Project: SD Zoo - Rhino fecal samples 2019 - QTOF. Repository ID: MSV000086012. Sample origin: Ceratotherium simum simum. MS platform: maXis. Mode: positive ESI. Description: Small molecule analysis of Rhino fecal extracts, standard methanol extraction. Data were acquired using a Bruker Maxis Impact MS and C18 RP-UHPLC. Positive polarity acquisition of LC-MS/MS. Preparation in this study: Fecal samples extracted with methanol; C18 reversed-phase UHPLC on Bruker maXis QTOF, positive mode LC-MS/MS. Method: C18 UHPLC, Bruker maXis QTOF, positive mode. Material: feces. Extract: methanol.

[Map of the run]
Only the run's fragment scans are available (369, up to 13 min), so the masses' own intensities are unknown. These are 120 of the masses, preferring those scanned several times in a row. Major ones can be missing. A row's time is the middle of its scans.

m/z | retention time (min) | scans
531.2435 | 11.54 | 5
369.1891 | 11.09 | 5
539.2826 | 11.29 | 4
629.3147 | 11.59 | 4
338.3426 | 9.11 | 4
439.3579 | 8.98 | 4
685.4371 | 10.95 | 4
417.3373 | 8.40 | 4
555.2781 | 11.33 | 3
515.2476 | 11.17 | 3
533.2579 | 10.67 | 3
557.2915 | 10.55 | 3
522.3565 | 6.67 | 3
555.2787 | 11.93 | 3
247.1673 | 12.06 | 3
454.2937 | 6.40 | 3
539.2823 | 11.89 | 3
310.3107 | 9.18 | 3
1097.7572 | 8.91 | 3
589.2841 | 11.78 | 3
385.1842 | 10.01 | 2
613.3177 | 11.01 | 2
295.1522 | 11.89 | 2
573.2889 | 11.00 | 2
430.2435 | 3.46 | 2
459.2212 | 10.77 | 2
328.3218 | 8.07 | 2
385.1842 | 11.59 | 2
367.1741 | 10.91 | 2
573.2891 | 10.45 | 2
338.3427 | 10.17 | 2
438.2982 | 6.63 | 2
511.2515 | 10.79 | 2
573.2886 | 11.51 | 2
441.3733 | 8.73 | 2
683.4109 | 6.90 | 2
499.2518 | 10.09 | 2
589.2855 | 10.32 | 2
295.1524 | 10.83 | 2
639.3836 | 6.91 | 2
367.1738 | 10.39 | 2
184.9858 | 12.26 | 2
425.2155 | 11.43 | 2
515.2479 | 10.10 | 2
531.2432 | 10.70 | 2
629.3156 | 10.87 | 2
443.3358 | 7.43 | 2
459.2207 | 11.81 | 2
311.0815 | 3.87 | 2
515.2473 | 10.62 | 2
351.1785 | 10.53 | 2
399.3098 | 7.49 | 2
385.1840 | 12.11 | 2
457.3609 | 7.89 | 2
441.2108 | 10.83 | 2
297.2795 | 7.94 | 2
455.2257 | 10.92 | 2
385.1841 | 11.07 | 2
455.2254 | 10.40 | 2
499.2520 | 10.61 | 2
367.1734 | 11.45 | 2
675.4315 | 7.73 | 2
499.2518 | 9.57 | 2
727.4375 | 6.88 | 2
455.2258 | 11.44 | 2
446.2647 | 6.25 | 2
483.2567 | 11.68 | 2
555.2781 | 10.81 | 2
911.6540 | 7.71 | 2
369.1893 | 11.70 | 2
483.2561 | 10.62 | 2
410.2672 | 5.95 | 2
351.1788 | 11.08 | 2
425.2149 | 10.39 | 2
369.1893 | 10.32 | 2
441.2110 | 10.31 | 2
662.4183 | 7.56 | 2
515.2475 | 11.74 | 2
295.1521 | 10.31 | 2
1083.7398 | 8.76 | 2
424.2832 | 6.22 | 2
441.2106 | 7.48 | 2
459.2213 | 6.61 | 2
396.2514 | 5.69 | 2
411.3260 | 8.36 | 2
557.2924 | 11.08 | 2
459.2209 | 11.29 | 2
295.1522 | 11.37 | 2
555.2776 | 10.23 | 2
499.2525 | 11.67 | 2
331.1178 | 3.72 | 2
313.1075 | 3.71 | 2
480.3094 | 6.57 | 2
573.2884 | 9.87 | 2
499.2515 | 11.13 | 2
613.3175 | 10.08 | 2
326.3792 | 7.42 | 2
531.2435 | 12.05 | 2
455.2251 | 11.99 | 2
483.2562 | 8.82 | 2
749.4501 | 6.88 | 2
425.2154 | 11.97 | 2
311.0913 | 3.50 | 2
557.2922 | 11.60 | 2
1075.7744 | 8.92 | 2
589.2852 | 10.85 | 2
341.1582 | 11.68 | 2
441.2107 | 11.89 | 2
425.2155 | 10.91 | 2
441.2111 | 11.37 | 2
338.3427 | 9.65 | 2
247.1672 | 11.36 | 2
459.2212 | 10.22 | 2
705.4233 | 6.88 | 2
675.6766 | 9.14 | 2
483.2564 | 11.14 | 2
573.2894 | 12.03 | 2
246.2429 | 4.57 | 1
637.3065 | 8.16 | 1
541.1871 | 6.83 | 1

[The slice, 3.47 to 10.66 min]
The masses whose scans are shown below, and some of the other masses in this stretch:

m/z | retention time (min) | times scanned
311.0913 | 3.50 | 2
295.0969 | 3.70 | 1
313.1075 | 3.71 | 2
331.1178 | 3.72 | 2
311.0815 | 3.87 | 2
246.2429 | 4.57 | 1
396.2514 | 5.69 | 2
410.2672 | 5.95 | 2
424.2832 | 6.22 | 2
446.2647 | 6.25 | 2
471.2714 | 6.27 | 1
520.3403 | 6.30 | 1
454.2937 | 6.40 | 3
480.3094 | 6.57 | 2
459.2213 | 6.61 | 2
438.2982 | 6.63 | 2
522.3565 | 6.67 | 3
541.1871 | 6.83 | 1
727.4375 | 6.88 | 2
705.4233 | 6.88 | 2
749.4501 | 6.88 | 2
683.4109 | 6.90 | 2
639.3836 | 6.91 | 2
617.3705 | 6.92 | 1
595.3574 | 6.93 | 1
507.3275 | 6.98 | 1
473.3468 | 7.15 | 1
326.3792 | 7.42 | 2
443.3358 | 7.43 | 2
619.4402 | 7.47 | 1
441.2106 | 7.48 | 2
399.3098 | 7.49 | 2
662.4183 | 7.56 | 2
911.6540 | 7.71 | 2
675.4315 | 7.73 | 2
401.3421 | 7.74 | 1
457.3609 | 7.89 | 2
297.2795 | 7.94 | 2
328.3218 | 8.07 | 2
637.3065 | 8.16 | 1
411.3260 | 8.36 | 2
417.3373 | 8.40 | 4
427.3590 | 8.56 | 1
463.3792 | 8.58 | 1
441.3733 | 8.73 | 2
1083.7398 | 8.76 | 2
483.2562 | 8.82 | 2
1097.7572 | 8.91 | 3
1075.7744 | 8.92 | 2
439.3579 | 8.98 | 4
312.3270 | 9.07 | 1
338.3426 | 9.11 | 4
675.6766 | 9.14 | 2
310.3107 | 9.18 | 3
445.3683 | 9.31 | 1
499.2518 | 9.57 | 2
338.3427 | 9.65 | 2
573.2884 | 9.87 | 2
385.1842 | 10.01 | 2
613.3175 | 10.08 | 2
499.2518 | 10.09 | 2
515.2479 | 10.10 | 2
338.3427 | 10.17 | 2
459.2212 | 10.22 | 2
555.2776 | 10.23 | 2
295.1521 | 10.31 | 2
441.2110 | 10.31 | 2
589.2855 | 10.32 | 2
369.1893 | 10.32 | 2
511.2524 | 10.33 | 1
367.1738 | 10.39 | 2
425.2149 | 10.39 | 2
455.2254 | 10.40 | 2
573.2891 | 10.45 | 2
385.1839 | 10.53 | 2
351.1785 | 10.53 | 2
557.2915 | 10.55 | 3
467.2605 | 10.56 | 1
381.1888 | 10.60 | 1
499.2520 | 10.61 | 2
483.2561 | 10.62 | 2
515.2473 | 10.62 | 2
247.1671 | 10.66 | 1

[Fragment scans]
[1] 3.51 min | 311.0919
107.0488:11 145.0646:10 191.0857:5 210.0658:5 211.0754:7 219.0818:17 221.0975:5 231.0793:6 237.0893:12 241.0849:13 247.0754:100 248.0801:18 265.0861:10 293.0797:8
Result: Precursor loses CH2O2 + H2O to 247.0754. Assigned product ions: 247.0754 C17H11O2+, 219.0818 C16H11O+. Ion C18H15O5+, likely [M+H]+ of C18H14O5; structure open. Estimated probability 0.86.

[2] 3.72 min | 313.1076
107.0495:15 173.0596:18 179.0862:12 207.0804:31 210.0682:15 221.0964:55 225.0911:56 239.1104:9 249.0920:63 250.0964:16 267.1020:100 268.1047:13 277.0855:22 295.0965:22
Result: Precursor loses H2O to 295.0965, 2 H2O to 277.0855, CH2O2 to 267.1020, CH2O2 + H2O to 249.0920. Assigned product ions: 267.1020 C17H15O3+, 249.0920 C17H13O2+, 225.0911 C15H13O2+, 221.0964 C16H13O+. Ion C18H17O5+, likely [M+H]+ of C18H16O5; structure open. Estimated probability 0.90.

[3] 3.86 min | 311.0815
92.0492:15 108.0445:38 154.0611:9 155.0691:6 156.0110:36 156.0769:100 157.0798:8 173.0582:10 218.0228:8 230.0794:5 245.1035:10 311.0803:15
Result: Assigned ions: 156.0769 C6H10N3O2+, 156.0110 C6H6NO2S+, 108.0445 C6H6NO+, 92.0492 C6H6N+. [M+H]+ of C12H14N4O4S, probably Sulfadimethoxine, COc1cc(NS(=O)(=O)c2ccc(N)cc2)nc(OC)n1. Estimated probability 0.79. Likely class: Benzene and substituted derivatives.
Candidates for C12H14N4O4S [M+H]+, with the chance of each: Sulfadimethoxine, COc1cc(NS(=O)(=O)c2ccc(N)cc2)nc(OC)n1 79%; sulphamoprine, COc1cc(OC)nc(NS(=O)(=O)c2ccc(N)cc2)n1 9%; Sulfadoxine, COc1ncnc(NS(=O)(=O)c2ccc(N)cc2)c1OC 5%; not listed 7%

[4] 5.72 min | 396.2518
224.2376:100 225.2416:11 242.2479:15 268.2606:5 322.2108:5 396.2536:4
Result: Assigned product ions: 242.2479 C15H32NO+, 224.2376 C15H30N+. Ion C18H39NO6P+, likely [M+H]+ of C18H38NO6P; structure open. Estimated probability 0.71.

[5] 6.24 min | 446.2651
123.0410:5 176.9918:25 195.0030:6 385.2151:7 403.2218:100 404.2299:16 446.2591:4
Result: Peaks explained: 403.2218 C18H37NaO6P+, 195.0030 C3H9NaO6P+, 176.9918 C3H7NaO5P+. Tentatively the lipid LPE O-15:1 (C20H42NO6P, [M+Na]+). Estimated probability 0.81.

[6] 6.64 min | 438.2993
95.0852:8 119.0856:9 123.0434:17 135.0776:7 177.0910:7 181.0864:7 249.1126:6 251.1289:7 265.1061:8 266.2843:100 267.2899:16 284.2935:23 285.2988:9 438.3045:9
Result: Fragment formulas: 284.2935 C18H38NO+, 266.2843 C18H36N+, 119.0856 C9H11+. Likely the lipid LPE O-16:1 (C21H44NO6P, [M+H]+). Estimated probability 0.84.

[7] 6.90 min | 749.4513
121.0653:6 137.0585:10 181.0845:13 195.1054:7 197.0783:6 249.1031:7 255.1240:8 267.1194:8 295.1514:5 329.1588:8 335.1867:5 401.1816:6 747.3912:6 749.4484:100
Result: Best ion formula, uncertain: C34H69O17+. This scan alone may not settle the call.

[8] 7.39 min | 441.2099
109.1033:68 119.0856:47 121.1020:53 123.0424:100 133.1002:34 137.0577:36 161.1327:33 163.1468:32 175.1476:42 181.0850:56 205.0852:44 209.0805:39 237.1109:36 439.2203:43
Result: Best ion formula, uncertain: C22H33O9+. This scan alone may not settle the call.

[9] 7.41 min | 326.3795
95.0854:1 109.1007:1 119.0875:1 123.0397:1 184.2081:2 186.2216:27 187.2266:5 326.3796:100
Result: [M]+ of C22H48N; probably Didecyl-dimethylammonium, CCCCCCCCCC[N+](C)(C)CCCCCCCCCC or a near isomer. Estimated probability 0.88. Likely class: Organonitrogen compounds. This scan alone may not settle the call.
Candidates for C22H48N [M]+, with the chance of each: Didecyl-dimethylammonium, CCCCCCCCCC[N+](C)(C)CCCCCCCCCC 39%; not listed 61%

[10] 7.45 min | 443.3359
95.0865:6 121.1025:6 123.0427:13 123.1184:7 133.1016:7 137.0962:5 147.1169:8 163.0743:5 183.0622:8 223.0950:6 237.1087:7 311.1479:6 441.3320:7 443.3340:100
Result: Low-mass fragments fit 147.1169 C11H15+, 133.1016 C10H13+, 95.0865 C7H11+.

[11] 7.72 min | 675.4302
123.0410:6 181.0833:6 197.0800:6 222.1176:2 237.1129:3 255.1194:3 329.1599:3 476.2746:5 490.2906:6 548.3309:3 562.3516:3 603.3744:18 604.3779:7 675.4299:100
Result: Ion C34H60N4NaO8+, likely [M+Na]+ of C34H60N4O8; structure open. Estimated probability 0.89. Likely class: Peptidomimetics. This scan alone may not settle the call.
Candidates for C34H60N4O8 [M+Na]+, with the chance of each: CC(C)CC1NC(=O)C(C(C)C)NC(=O)C(C(C)C)OC(=O)C(CC(C)C)N(C)C(=O)C(C(C)C)NC(=O)C(CC(C)C)OC1=O 5%; Sporidesmolide II, CCC(C)C1N=C(O)C(C(C)C)OC(=O)C(CC(C)C)N(C)C(=O)C(C(C)C)N=C(O)C(C(C)C)OC(=O)C(CC(C)C)N=C1O 4%; CC(C)CC1C(=O)OC(C(C)C)C(=O)NC(C(C)C)C(=O)N(C)C(CC(C)C)C(=O)OC(C(C)C)C(=O)NC(C(C)C)C(=O)N1C (in silico) 3%; not listed 88%

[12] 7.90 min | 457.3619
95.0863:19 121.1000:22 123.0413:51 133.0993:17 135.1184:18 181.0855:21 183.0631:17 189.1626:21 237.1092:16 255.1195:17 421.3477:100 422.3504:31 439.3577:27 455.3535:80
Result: Low-mass fragments fit 95.0863 C7H11+.

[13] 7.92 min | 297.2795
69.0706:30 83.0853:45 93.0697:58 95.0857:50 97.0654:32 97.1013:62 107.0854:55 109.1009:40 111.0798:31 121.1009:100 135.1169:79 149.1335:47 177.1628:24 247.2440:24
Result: Peaks explained: 135.1169 C10H15+, 121.1009 C9H13+, 97.1013 C7H13+. Ion C19H37O2+, likely [M+H]+ of C19H36O2; structure open. Estimated probability 0.81. Likely class: Fatty Acyls.

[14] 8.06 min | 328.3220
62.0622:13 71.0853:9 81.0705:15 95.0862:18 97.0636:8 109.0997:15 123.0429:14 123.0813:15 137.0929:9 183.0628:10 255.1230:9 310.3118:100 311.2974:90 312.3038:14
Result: Precursor loses H2O to 310.3118. [M+H]+ of C20H41NO2; a weak lead is NAE 18:0, CCCCCCCCCCCCCCCCCC(=O)NCCO or something close to it. This scan alone may not settle the call. Estimated probability 0.54.

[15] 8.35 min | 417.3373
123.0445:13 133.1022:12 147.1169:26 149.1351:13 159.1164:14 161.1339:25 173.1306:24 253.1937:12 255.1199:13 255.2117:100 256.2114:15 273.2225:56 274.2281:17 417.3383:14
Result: Fragments: 273.2225 C19H29O+, 255.2117 C19H27+. [M+H]+ of C27H44O3; probably Tigogenin, CC1CCC2(OC1)OC1CC3C4CCC5CC(O)CCC5(C)C4CCC3(C)C1C2C or a near isomer. Estimated probability 0.76.
Candidates for C27H44O3 [M+H]+, with the chance of each: Tigogenin, CC1CCC2(OC1)OC1CC3C4CCC5CC(O)CCC5(C)C4CCC3(C)C1C2C 27%; CC1CCC2(OC1)OC1CC3C4CCC5CCCCC5(C)C4CC(O)C3(C)C1C2C 7%; CC1CCC2(OC1)OC1CC3C4CCC5CCC(O)CC5(C)C4CCC3(C)C1C2C 6%; CC1=C(CCC(C)CO)OC2CC3C4CCC5CC(O)CCC5(C)C4CCC3(C)C12 6%; CC1COC(C2OC3CC4C5CCC6CC(O)CCC6(C)C5CCC4(C)C3C2C)C1 4%; not listed 50%

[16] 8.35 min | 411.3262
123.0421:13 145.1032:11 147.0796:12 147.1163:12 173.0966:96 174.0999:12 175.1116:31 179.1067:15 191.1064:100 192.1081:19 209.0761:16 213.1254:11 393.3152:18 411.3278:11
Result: Precursor loses H2O to 393.3152. Assigned product ions: 393.3152 C28H41O+, 191.1064 C12H15O2+, 175.1116 C12H15O+, 173.0966 C12H13O+. Ion C28H43O2+, likely [M+H]+ of C28H42O2; structure open. Estimated probability 0.79. Likely class: Steroids and steroid derivatives.
Candidates, with the chance of each: C=C(CCC(C)C1CCC2C3=C(CCC21C)C1(C)CCC(O)CC1=CC3=O)C(C)C as [M+H]+ (in silico) 13%; Ergosterol peroxide, CC(C)C(C)C=CC(C)C1CCC2C1(C)CCC1C23C=CC2(CC(O)CCC12C)OO3 as [M+H-H2O]+ 7%; not listed 80%

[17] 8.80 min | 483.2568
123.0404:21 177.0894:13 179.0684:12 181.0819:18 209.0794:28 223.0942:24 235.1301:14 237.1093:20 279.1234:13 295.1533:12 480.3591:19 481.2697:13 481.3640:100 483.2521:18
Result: Unknown.

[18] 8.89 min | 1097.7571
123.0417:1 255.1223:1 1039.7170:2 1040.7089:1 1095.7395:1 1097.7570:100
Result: The ion is C57H102N8NaO11+. Another ion of the same compound would help confirm this.

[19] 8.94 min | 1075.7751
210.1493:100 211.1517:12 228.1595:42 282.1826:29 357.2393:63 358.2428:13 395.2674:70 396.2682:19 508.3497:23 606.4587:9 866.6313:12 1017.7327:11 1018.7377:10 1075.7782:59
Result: [M+H]+ of C57H102N8O11; probably CCC(C)CC(C)CC(C)CC1NC(=O)C(C(C)C)N(C)C(=O)C(C(C)CC)OC(=O)C(C(C)(C)O)N(C)C(=O)C(CC(C)C)NC(=O)C(C(C)C)N(C)C(=O)C(C(C)CC)NC(=O)C2CCCN2C(=O)CN(C)C1=O or a near isomer. Estimated probability 0.74. Likely class: Peptidomimetics.

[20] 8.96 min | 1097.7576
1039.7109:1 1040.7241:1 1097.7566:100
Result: Elutes with scan 19, and the two masses fit one molecule, C57H102N8O11, as [M+H]+ there and [M+Na]+ here. [M+Na]+ of C57H102N8O11; a weak lead is CCC(C)CC(C)CC(C)CC1NC(=O)C(C(C)C)N(C)C(=O)C(C(C)CC)OC(=O)C(C(C)(C)O)N(C)C(=O)C(CC(C)C)NC(=O)C(C(C)C)N(C)C(=O)C(C(C)CC)NC(=O)C2CCCN2C(=O)CN(C)C1=O or something close to it. Estimated probability 0.69. Likely class: Peptidomimetics. Another ion of the same compound would help confirm this.

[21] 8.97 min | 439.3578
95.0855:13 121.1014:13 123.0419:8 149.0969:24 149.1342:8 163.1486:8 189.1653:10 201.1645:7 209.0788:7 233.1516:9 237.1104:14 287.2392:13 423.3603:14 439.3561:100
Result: Peaks explained: 149.0969 C10H13O+, 121.1014 C9H13+. Ion C30H47O2+, likely [M+H]+ of C30H46O2; structure open.

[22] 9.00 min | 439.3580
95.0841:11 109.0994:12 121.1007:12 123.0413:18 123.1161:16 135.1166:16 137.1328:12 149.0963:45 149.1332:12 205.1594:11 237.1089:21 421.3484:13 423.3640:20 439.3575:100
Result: Precursor loses H2O to 421.3484. The ion is C30H47O2+. Estimated probability 0.97. Likely class: Prenol lipids. This scan alone may not settle the call.
Candidates for C30H46O2 [M+H]+, with the chance of each: Olean-12-ene-3,11-dione, CC1(C)CCC2(C)CCC3(C)C(=CC(=O)C4C5(C)CCC(=O)C(C)(C)C5CCC43C)C2C1 5%; CC1(CO)CCC2(C)CCC3(C)C(=CC(=O)C4C5(C)CC=CC(C)(C)C5CCC43C)C2C1 5%; CC1CCC2(C)CCC3(C)C(=CC(=O)C4C5(C)CCC(=O)C(C)(C)C5CCC43C)C2C1C 3%; not listed 87%

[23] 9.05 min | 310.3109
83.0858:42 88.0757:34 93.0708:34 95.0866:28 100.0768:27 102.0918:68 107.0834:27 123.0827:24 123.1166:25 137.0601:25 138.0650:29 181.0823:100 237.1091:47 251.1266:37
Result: Best ion formula, uncertain: C20H40NO+. Some main peaks are unassigned, so the spectrum may be mixed.

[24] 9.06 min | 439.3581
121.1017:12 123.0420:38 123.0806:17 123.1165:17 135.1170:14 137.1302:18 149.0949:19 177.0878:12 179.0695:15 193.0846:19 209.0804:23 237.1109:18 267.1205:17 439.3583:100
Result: The ion is C30H47O2+. This scan alone may not settle the call.

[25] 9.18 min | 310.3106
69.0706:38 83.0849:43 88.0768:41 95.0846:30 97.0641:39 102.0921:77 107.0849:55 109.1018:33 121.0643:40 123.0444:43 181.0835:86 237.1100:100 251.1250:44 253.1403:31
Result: Best ion formula, uncertain: C20H40NO+. This scan alone may not settle the call.

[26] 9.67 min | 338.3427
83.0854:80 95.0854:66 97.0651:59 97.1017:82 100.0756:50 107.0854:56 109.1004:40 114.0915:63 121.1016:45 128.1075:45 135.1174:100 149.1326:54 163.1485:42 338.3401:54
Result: Peaks explained: 135.1174 C10H15+, 97.1017 C7H13+, 83.0854 C6H11+. Ion C22H44NO+, likely [M+H]+ of C22H43NO; structure open. Estimated probability 0.96. Likely class: Fatty Acyls.

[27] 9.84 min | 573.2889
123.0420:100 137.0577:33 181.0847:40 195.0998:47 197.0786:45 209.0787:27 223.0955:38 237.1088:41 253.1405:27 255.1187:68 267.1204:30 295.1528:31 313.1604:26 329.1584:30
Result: Ranked ion formulas (unconfirmed): C26H46NaO12+ 0.13.

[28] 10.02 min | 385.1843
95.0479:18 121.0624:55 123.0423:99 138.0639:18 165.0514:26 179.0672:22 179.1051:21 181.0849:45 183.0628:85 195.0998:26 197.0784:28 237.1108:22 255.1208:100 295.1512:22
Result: Assigned product ions: 179.1051 C9H16NaO2+, 165.0514 C7H10NaO3+. Best ion formula, uncertain: C17H30NaO8+. Estimated probability 0.60.

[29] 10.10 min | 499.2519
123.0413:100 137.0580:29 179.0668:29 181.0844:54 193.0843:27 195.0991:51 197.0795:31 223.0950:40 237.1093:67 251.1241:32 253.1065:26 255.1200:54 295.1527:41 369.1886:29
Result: Ranked ion formulas (unconfirmed): C23H40NaO10+ 0.14.

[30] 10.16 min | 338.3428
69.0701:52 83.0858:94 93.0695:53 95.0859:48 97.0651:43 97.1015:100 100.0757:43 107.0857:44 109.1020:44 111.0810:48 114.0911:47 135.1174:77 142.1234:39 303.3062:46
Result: Precursor loses H2O + NH3 to 303.3062. Ion C22H44NO+, likely [M+H]+ of C22H43NO; structure open. Estimated probability 0.95. Likely class: Fatty Acyls.

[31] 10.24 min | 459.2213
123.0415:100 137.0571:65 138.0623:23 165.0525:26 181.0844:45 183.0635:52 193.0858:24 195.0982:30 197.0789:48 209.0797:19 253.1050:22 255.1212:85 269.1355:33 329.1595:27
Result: Best ion formula, uncertain: C20H36NaO10+. Another ion of the same compound would help confirm this. Estimated probability 0.71.

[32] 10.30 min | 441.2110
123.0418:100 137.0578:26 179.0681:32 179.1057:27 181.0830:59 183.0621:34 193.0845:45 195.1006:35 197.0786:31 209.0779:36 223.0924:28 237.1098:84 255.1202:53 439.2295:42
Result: Ion C20H34NaO9+, likely [M+Na]+ of C20H34O9; structure open. This scan alone may not settle the call. Estimated probability 0.78.

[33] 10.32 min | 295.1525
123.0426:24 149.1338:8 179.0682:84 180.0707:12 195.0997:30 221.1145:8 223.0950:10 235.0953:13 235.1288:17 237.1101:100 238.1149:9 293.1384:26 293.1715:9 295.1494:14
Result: Assigned ions: 235.0953 C11H16NaO4+, 223.0950 C10H16NaO4+, 221.1145 C11H18NaO3+. Best ion formula, uncertain: C14H24NaO5+. Estimated probability 0.80.
Candidates for C14H24O5 [M+Na]+, with the chance of each: 1,2-bis[(4S)-2,2-dimethyl-1,3-dioxolan-4-yl]but-3-en-2-ol, C=CC(O)(CC1COC(C)(C)O1)C1COC(C)(C)O1 16%; not listed 84%

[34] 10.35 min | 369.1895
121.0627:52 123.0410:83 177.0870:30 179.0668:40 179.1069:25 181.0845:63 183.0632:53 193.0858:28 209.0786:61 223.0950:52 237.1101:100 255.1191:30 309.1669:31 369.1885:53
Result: Precursor loses C2H4O2 to 309.1669. Assigned product ions: 309.1669 C15H26NaO5+, 223.0950 C10H16NaO4+, 179.1069 C11H15O2+. Ion C17H30NaO7+, likely [M+Na]+ of C17H30O7; structure open. Estimated probability 0.80.

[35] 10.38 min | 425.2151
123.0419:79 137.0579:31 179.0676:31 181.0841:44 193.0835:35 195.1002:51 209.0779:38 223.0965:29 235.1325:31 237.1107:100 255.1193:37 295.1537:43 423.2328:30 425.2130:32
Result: Ion C20H34NaO8+, likely [M+Na]+ of C20H34O8; structure open. Estimated probability 0.89.

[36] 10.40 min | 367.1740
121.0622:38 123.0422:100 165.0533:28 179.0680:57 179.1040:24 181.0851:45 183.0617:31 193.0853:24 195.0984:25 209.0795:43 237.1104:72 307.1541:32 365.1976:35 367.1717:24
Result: Precursor loses C2H4O2 to 307.1541. Ion C17H28NaO7+, likely [M+Na]+ of C17H28O7; structure open. This scan alone may not settle the call. Estimated probability 0.76.

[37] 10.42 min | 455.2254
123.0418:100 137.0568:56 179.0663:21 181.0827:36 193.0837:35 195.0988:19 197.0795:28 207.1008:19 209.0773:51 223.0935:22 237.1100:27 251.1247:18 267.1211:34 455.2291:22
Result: Ion C21H36NaO9+, likely [M+Na]+ of C21H36O9; structure open. This scan alone may not settle the call. Estimated probability 0.76.

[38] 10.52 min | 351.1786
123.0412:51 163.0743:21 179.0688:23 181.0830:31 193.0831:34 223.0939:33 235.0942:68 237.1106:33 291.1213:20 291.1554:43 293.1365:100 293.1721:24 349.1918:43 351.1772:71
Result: Peaks explained: 291.1554 C15H24NaO4+, 235.0942 C11H16NaO4+. Ion C17H28NaO6+, likely [M+Na]+ of C17H28O6; structure open. Estimated probability 0.81.

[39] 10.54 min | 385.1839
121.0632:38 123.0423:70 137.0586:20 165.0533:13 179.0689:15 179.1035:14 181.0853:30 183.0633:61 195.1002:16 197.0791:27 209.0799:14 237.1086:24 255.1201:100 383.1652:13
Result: Fragments: 179.1035 C9H16NaO2+, 165.0533 C7H10NaO3+. Best ion formula, uncertain: C17H30NaO8+. Estimated probability 0.60.

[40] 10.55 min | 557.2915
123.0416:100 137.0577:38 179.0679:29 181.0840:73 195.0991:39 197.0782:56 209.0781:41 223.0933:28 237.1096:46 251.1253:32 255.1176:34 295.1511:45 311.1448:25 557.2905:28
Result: Ranked ion formulas (unconfirmed): C26H46NaO11+ 0.11.

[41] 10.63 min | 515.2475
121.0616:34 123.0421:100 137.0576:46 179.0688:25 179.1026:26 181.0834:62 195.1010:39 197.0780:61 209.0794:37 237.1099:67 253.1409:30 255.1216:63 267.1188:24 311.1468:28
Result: Best ion formula, uncertain: C21H35N6O9+. The call may need more than this one scan. Estimated probability 0.66.

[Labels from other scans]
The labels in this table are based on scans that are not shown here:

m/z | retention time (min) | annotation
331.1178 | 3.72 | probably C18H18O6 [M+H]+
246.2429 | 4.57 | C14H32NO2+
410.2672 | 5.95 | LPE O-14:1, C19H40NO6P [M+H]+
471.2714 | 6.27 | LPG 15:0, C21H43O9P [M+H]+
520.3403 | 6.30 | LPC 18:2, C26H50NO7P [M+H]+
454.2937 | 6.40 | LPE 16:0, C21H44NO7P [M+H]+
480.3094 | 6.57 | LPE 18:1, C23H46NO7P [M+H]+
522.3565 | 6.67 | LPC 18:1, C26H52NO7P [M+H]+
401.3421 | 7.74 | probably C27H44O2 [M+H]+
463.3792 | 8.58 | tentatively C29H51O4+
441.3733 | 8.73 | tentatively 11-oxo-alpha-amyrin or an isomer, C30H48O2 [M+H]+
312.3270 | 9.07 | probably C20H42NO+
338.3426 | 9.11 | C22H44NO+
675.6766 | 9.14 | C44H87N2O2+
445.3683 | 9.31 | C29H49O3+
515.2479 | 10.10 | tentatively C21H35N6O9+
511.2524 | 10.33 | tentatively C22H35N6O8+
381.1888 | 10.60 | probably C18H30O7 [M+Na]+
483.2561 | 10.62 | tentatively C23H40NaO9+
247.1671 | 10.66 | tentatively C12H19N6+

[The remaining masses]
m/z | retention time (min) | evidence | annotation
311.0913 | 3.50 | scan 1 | probably C18H14O5 [M+H]+
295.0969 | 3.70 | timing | probably [M+H-2H2O]+ of the molecule that gives 331.1178 (C18H18O6)
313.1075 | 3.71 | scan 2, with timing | probably [M+H-H2O]+ of the molecule that gives 331.1178 (C18H18O6)
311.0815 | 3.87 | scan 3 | likely Sulfadimethoxine, C12H14N4O4S [M+H]+, often an added standard
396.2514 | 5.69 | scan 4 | probably C18H38NO6P [M+H]+
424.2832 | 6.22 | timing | probably [M+H]+ of the molecule that gives 446.2647 (tentatively LPE O-15:1)
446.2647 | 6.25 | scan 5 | tentatively LPE O-15:1, C20H42NO6P [M+Na]+
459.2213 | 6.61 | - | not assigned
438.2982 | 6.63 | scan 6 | likely LPE O-16:1, C21H44NO6P [M+H]+
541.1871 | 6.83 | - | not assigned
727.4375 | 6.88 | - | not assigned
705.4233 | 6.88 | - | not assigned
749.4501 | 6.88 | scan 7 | tentatively C34H69O17+
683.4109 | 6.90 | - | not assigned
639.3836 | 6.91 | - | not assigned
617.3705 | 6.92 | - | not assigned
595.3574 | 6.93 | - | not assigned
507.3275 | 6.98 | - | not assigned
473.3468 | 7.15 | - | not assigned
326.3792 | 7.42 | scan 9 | likely Didecyl-dimethylammonium or an isomer, C22H48N [M]+, usually a lab contaminant
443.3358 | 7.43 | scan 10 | not assigned
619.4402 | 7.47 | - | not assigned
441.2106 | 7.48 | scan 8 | tentatively C22H33O9+
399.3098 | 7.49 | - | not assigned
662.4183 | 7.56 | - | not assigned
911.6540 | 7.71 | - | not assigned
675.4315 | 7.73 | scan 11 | probably C34H60N4O8 [M+Na]+
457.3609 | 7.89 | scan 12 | not assigned
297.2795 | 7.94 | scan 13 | probably C19H36O2 [M+H]+
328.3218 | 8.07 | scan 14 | tentatively NAE 18:0 or an isomer, C20H41NO2 [M+H]+
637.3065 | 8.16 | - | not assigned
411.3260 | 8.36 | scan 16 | probably C28H42O2 [M+H]+
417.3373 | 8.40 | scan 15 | likely Tigogenin or an isomer, C27H44O3 [M+H]+
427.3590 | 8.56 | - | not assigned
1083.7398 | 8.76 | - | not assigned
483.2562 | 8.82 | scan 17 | not assigned
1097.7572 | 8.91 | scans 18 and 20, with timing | probably [M+Na]+ of the molecule that gives 1075.7744 (C57H102N8O11)
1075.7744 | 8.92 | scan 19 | likely CCC(C)CC(C)CC(C)CC1NC(=O)C(C(C)C)N(C)C(=O)C(C(C)CC)OC(=O)C(C(C)(C)O)N(C)C(=O)C(CC(C)C)NC(=O)C(C(C)C)N(C)C(=O)C(C(C)CC)NC(=O)C2CCCN2C(=O)CN(C)C1=O or an isomer, C57H102N8O11 [M+H]+
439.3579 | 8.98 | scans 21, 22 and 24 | probably C30H46O2 [M+H]+
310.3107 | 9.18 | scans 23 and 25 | tentatively C20H40NO+ (the spectrum may be mixed)
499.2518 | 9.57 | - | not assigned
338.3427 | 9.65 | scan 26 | probably C22H43NO [M+H]+
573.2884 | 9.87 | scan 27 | not assigned
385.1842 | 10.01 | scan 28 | tentatively C17H30NaO8+
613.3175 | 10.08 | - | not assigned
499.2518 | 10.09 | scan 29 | not assigned
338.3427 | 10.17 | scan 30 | probably C22H43NO [M+H]+
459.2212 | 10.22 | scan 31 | tentatively C20H36NaO10+
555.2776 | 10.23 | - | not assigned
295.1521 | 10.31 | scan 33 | tentatively C14H24NaO5+
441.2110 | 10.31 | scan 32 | probably C20H34O9 [M+Na]+
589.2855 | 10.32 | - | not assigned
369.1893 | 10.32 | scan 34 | probably C17H30O7 [M+Na]+
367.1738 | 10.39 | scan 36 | probably C17H28O7 [M+Na]+
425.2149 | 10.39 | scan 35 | probably C20H34O8 [M+Na]+
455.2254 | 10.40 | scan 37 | probably C21H36O9 [M+Na]+
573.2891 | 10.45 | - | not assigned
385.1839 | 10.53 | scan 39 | tentatively C17H30NaO8+
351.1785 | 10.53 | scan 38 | probably C17H28O6 [M+Na]+
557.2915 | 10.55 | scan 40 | not assigned
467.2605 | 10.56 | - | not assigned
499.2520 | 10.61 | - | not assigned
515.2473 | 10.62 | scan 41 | tentatively C21H35N6O9+

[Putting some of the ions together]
- At 3.72 min, 3 masses probably come from one molecule, C18H18O6: 331.1178 [M+H]+, 313.1075 [M+H-H2O]+ and 295.0969 [M+H-2H2O]+.
- At 6.25 min, 2 masses probably come from one molecule, tentatively LPE O-15:1 (C20H42NO6P): 446.2647 [M+Na]+ and 424.2832 [M+H]+.
- At 8.92 min, 2 masses probably come from one molecule, likely CCC(C)CC(C)CC(C)CC1NC(=O)C(C(C)C)N(C)C(=O)C(C(C)CC)OC(=O)C(C(C)(C)O)N(C)C(=O)C(CC(C)C)NC(=O)C(C(C)C)N(C)C(=O)C(C(C)CC)NC(=O)C2CCCN2C(=O)CN(C)C1=O or an isomer (C57H102N8O11): 1075.7744 [M+H]+ and 1097.7572 [M+Na]+.